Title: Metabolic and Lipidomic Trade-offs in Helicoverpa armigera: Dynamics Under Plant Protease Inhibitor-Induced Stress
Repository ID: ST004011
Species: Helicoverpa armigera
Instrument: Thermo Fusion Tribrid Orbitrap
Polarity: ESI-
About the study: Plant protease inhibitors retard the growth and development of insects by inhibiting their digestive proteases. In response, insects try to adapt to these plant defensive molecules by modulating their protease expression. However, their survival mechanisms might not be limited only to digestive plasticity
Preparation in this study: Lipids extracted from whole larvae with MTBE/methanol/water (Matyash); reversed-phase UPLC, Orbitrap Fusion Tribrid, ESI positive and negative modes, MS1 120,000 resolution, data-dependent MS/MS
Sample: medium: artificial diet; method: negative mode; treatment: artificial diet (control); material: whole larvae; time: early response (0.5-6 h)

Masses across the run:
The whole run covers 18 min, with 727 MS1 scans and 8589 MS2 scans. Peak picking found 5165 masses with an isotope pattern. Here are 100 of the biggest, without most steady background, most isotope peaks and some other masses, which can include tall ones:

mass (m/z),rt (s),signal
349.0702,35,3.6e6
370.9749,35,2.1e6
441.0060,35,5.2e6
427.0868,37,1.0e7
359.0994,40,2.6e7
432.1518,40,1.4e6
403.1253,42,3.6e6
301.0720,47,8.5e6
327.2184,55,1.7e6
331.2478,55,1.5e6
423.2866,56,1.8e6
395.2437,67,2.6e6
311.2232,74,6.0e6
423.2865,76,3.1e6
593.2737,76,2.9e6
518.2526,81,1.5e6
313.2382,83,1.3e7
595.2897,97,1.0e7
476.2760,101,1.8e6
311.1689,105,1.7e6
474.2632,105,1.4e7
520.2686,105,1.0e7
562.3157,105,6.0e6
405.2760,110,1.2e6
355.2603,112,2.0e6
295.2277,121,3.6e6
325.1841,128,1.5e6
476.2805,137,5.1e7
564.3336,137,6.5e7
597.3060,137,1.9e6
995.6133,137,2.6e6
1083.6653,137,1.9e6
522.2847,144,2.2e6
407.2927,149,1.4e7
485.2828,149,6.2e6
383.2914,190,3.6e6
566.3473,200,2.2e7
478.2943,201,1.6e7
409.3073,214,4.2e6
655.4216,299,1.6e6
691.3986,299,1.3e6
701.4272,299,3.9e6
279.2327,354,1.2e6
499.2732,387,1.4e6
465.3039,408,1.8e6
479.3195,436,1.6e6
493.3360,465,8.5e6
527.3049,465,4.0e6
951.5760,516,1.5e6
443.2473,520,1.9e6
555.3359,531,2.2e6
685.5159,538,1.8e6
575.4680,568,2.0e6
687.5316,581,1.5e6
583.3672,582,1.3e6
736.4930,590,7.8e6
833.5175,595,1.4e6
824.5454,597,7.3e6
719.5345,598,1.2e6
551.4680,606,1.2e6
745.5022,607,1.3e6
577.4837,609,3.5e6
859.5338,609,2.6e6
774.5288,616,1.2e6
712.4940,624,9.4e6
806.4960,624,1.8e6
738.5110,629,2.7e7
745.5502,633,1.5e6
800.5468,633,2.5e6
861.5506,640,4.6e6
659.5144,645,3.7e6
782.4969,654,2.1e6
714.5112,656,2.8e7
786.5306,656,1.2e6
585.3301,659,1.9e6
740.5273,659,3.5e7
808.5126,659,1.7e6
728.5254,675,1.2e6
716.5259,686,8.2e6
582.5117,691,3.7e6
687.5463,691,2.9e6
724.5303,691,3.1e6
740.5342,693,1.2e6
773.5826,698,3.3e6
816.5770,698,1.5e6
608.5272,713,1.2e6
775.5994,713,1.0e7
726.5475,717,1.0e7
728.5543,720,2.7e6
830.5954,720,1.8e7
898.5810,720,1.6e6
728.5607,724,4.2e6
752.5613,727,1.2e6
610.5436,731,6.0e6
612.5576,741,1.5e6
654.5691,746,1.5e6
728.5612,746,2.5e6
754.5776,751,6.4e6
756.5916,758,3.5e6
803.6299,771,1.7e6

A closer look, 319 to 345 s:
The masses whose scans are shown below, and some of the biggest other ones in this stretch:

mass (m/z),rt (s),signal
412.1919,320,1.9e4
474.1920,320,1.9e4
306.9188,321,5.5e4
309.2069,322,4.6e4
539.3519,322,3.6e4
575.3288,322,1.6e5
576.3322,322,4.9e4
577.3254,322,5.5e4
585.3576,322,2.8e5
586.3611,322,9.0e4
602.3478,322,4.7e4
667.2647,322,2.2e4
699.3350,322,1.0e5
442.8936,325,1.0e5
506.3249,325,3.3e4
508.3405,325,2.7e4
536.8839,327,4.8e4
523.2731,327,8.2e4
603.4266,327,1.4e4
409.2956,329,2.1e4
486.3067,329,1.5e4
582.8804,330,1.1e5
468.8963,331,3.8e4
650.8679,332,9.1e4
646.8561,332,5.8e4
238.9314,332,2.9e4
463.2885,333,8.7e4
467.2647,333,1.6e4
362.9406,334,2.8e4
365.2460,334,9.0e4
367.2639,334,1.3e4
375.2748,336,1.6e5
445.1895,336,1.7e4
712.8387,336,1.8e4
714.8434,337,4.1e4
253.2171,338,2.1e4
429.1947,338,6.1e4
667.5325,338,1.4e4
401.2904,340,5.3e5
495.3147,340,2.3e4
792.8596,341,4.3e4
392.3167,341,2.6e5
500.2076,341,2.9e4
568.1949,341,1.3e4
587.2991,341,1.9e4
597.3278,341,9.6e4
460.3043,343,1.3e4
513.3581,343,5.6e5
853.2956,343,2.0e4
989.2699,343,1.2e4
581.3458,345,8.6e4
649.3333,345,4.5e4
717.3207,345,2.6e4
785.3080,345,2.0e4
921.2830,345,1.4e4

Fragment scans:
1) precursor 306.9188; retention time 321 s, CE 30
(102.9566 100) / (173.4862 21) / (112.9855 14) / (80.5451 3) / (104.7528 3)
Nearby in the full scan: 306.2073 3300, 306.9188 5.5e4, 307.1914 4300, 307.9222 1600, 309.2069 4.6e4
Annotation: Reads as salt cluster ion (C4H4O8ClNa4-). This scan alone may not settle the call.

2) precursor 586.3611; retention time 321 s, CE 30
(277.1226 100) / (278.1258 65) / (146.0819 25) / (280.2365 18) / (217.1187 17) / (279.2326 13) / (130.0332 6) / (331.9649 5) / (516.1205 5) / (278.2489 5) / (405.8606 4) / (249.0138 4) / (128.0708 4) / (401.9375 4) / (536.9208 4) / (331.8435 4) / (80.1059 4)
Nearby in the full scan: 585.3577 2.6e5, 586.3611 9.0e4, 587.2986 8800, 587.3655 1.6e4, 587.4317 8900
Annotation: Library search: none. No formula scored well.

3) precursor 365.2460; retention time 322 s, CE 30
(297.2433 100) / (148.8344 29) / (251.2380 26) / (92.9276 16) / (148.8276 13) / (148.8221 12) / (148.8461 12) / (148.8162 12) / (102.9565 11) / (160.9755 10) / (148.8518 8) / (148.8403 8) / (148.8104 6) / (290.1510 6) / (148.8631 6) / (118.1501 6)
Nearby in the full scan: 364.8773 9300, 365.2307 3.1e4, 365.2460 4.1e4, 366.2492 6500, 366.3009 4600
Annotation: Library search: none. Ranked ion formulas (unconfirmed): C18H38O5P- 0.15; C19H38ClO4- 0.13. The spectrum may be mixed.

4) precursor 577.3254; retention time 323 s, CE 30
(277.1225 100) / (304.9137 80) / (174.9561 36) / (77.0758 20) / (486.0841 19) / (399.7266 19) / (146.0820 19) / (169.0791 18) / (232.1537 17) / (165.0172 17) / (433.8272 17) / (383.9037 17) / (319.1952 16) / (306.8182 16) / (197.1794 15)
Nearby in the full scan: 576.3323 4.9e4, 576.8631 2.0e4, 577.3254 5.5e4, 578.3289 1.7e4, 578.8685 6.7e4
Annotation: Ion formula probably C29H52ClN2O5S-. What was isolated is the M+2 isotope of that ion.

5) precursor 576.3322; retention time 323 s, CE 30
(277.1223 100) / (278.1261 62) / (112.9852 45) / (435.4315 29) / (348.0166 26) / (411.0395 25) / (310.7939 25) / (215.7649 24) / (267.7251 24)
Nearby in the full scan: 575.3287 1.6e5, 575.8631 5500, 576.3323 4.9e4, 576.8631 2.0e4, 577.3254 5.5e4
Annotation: Ion formula probably C29H52ClN2O5S-. What was isolated is the M+1 isotope of that ion.

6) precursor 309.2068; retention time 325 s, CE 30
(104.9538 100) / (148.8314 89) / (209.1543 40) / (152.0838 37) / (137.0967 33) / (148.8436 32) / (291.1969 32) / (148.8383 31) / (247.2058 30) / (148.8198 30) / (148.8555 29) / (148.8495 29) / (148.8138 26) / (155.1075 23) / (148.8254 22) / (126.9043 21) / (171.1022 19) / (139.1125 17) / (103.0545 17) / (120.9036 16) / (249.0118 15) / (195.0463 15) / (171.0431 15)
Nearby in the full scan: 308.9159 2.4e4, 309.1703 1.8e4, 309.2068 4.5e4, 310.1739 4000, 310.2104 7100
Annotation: Composition C18H29O4-; not identified further. Much of the strong signal is not assigned to this ion.

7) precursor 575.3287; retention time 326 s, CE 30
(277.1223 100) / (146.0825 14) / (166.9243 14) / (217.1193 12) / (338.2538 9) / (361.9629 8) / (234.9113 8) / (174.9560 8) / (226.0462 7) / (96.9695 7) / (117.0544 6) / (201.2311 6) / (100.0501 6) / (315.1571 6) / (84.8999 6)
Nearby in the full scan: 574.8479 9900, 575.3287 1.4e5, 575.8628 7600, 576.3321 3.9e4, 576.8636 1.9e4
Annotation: Ion formula probably C29H52ClN2O5S-. This ion alone may not settle the call.
Fragment ions: 226.0462 = C11H13ClNS- | 217.1193 = C9H17N2O4- | 174.9560 = C4ClN2O4- | 146.0825 = C6H12NO3- | 96.9695 = CH2ClO3-

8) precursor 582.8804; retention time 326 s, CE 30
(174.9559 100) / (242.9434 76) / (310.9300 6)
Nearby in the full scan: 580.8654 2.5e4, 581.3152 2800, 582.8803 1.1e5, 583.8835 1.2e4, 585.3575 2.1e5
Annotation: Likely inorganic or metal-containing ion.

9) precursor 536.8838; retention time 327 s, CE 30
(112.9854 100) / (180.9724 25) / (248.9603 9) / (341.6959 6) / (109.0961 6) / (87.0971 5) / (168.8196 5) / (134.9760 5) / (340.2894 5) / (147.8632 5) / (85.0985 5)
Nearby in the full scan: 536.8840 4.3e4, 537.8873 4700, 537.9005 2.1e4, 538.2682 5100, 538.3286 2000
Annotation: Likely inorganic or metal-containing ion.

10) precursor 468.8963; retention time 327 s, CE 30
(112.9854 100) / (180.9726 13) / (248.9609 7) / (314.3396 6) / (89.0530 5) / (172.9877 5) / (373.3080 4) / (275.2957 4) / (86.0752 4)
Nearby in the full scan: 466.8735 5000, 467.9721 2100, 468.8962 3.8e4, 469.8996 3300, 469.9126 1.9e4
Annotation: Reads as salt cluster ion (C7H3O10F6Na3K-).

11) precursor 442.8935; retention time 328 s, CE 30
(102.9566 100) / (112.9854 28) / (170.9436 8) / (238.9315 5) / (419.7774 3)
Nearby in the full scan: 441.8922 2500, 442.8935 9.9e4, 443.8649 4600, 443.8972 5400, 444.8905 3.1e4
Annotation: Likely inorganic or metal-containing ion.

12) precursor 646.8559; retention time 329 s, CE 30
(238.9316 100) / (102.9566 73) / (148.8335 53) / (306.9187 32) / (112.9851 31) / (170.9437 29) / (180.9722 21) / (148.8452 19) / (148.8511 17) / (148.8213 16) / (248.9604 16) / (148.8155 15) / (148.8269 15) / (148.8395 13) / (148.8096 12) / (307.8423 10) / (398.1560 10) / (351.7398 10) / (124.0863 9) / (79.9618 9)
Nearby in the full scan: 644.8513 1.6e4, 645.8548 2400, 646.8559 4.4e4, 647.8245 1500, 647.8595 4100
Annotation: Likely inorganic or metal-containing ion.

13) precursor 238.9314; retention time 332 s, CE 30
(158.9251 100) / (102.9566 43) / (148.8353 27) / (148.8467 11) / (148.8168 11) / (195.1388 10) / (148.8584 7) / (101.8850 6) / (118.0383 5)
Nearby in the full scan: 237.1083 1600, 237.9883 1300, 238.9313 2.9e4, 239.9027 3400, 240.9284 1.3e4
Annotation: Likely inorganic or metal-containing ion.

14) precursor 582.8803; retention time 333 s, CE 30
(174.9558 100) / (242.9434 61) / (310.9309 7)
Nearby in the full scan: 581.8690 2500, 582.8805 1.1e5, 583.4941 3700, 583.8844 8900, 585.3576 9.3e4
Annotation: Likely inorganic or metal-containing ion.

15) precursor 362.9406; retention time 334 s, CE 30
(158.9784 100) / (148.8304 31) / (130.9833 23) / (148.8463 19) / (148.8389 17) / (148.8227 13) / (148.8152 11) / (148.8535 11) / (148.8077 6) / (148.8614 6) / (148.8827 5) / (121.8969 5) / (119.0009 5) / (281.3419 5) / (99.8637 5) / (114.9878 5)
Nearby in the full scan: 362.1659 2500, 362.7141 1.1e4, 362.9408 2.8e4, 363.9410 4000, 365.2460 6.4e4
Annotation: Likely inorganic or metal-containing ion.

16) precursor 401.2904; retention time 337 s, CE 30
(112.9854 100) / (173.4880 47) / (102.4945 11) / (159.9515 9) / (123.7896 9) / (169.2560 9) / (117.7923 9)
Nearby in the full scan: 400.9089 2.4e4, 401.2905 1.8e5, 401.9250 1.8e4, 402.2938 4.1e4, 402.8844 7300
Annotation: Ion formula probably C22H41O6-. This scan alone may not settle the call. Much of the strong signal is not assigned to this ion.

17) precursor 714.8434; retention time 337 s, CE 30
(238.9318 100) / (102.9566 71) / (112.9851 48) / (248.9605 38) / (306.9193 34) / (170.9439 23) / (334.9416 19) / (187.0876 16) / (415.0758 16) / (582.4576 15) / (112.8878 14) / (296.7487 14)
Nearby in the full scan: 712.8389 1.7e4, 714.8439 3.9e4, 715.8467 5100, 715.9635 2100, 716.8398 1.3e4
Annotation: Reads as salt cluster ion (C10H10O20ClNa10-).

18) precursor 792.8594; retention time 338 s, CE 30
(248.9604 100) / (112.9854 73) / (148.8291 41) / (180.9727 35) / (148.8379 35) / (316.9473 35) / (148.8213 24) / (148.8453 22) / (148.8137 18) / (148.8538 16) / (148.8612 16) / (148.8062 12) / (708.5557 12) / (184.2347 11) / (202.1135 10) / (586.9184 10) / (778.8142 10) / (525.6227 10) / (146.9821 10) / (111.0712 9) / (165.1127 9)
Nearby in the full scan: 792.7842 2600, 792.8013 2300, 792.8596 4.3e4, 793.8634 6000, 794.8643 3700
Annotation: Reads as salt cluster ion (C12O12F18Na5-).

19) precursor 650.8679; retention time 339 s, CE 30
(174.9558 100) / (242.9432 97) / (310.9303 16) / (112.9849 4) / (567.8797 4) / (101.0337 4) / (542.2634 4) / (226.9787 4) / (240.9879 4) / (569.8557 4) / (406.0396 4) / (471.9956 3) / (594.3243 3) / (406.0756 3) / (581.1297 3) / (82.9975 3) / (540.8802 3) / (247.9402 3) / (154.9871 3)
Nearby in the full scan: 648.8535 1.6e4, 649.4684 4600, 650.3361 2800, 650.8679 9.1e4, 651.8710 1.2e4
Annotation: Likely inorganic or metal-containing ion. This scan alone may not settle the call.

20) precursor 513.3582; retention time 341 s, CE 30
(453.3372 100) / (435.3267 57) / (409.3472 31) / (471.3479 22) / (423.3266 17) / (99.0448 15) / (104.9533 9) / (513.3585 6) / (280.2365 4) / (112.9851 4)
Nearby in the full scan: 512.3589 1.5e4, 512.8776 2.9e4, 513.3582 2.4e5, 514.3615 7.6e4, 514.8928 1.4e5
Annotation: Ion formula probably C32H49O5-.
Fragment ions: 513.3585 = C32H49O5- precursor | 471.3479 = C30H47O4- loss of C2H2O | 453.3372 = C30H45O3- loss of C2H4O2 | 435.3267 = C30H43O2- loss of C2H6O3 | 423.3266 = C29H43O2- loss of C3H6O3 | 409.3472 = C29H45O- | 99.0448 = C5H7O2-

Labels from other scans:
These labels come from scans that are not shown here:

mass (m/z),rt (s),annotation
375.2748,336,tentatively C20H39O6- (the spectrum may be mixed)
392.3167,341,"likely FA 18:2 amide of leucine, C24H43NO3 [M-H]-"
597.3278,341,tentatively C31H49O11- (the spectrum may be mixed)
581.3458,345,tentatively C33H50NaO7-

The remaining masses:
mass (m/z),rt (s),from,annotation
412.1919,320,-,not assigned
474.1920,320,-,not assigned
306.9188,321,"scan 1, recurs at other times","probably a salt cluster ion (perhaps background, or a peak's tail)"
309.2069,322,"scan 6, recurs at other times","probably C18H29O4- (the spectrum may be mixed) (perhaps background, or a peak's tail)"
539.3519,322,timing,probably [M-H]- of the molecule that gives 575.3288 (tentatively C29H52N2O5S)
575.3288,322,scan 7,"tentatively C29H52ClN2O5S-, which with 539.3519, 585.3576 and 602.3478 fits [M+Cl]- of C29H52N2O5S"
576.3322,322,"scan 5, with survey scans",probably an isotope peak of 575.3288
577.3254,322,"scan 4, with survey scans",probably an isotope peak of 575.3288
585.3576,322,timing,probably [M+HCOO]- of the molecule that gives 575.3288 (tentatively C29H52N2O5S)
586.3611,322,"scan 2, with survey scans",probably an isotope peak of 585.3576
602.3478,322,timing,probably [M+NO3]- of the molecule that gives 575.3288 (tentatively C29H52N2O5S)
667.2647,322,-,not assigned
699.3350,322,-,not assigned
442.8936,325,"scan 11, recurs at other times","probably an inorganic or metal-containing ion (perhaps background, or a peak's tail)"
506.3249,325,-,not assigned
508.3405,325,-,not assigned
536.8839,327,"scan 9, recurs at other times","probably an inorganic or metal-containing ion (perhaps background, or a peak's tail)"
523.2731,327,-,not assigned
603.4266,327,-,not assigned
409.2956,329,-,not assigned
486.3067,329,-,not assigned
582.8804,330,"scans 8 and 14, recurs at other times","probably an inorganic or metal-containing ion (perhaps background, or a peak's tail)"
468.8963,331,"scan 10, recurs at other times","probably a salt cluster ion (perhaps background, or a peak's tail)"
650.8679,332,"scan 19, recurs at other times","probably an inorganic or metal-containing ion (perhaps background, or a peak's tail)"
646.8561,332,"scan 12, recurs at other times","probably an inorganic or metal-containing ion (perhaps background, or a peak's tail)"
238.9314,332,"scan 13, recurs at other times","probably an inorganic or metal-containing ion (perhaps background, or a peak's tail)"
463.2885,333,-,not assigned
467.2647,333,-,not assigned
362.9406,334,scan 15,probably an inorganic or metal-containing ion
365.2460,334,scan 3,not assigned
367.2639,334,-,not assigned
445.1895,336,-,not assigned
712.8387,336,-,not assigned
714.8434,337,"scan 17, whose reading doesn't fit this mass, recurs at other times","not assigned (perhaps background, or a peak's tail)"
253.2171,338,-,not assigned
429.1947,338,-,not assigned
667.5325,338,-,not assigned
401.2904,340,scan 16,tentatively C22H41O6- (the spectrum may be mixed)
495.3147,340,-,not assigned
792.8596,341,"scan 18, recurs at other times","probably a salt cluster ion (perhaps background, or a peak's tail)"
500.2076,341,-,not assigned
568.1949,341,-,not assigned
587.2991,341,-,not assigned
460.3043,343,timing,probably [M-H+HCOONa]- of the molecule that gives 392.3167 (likely FA 18:2 amide of leucine)
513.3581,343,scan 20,tentatively C32H49O5-
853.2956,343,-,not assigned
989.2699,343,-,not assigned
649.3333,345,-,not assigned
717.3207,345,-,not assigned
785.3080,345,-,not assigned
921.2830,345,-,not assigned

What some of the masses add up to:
- At 322 s, 4 masses probably come from one molecule, C29H52N2O5S: 575.3288 [M+Cl]-, 539.3519 [M-H]-, 585.3576 [M+HCOO]- and 602.3478 [M+NO3]-.
- At 341 s, 2 masses probably come from one molecule, likely FA 18:2 amide of leucine (C24H43NO3): 392.3167 [M-H]- and 460.3043 [M-H+HCOONa]-.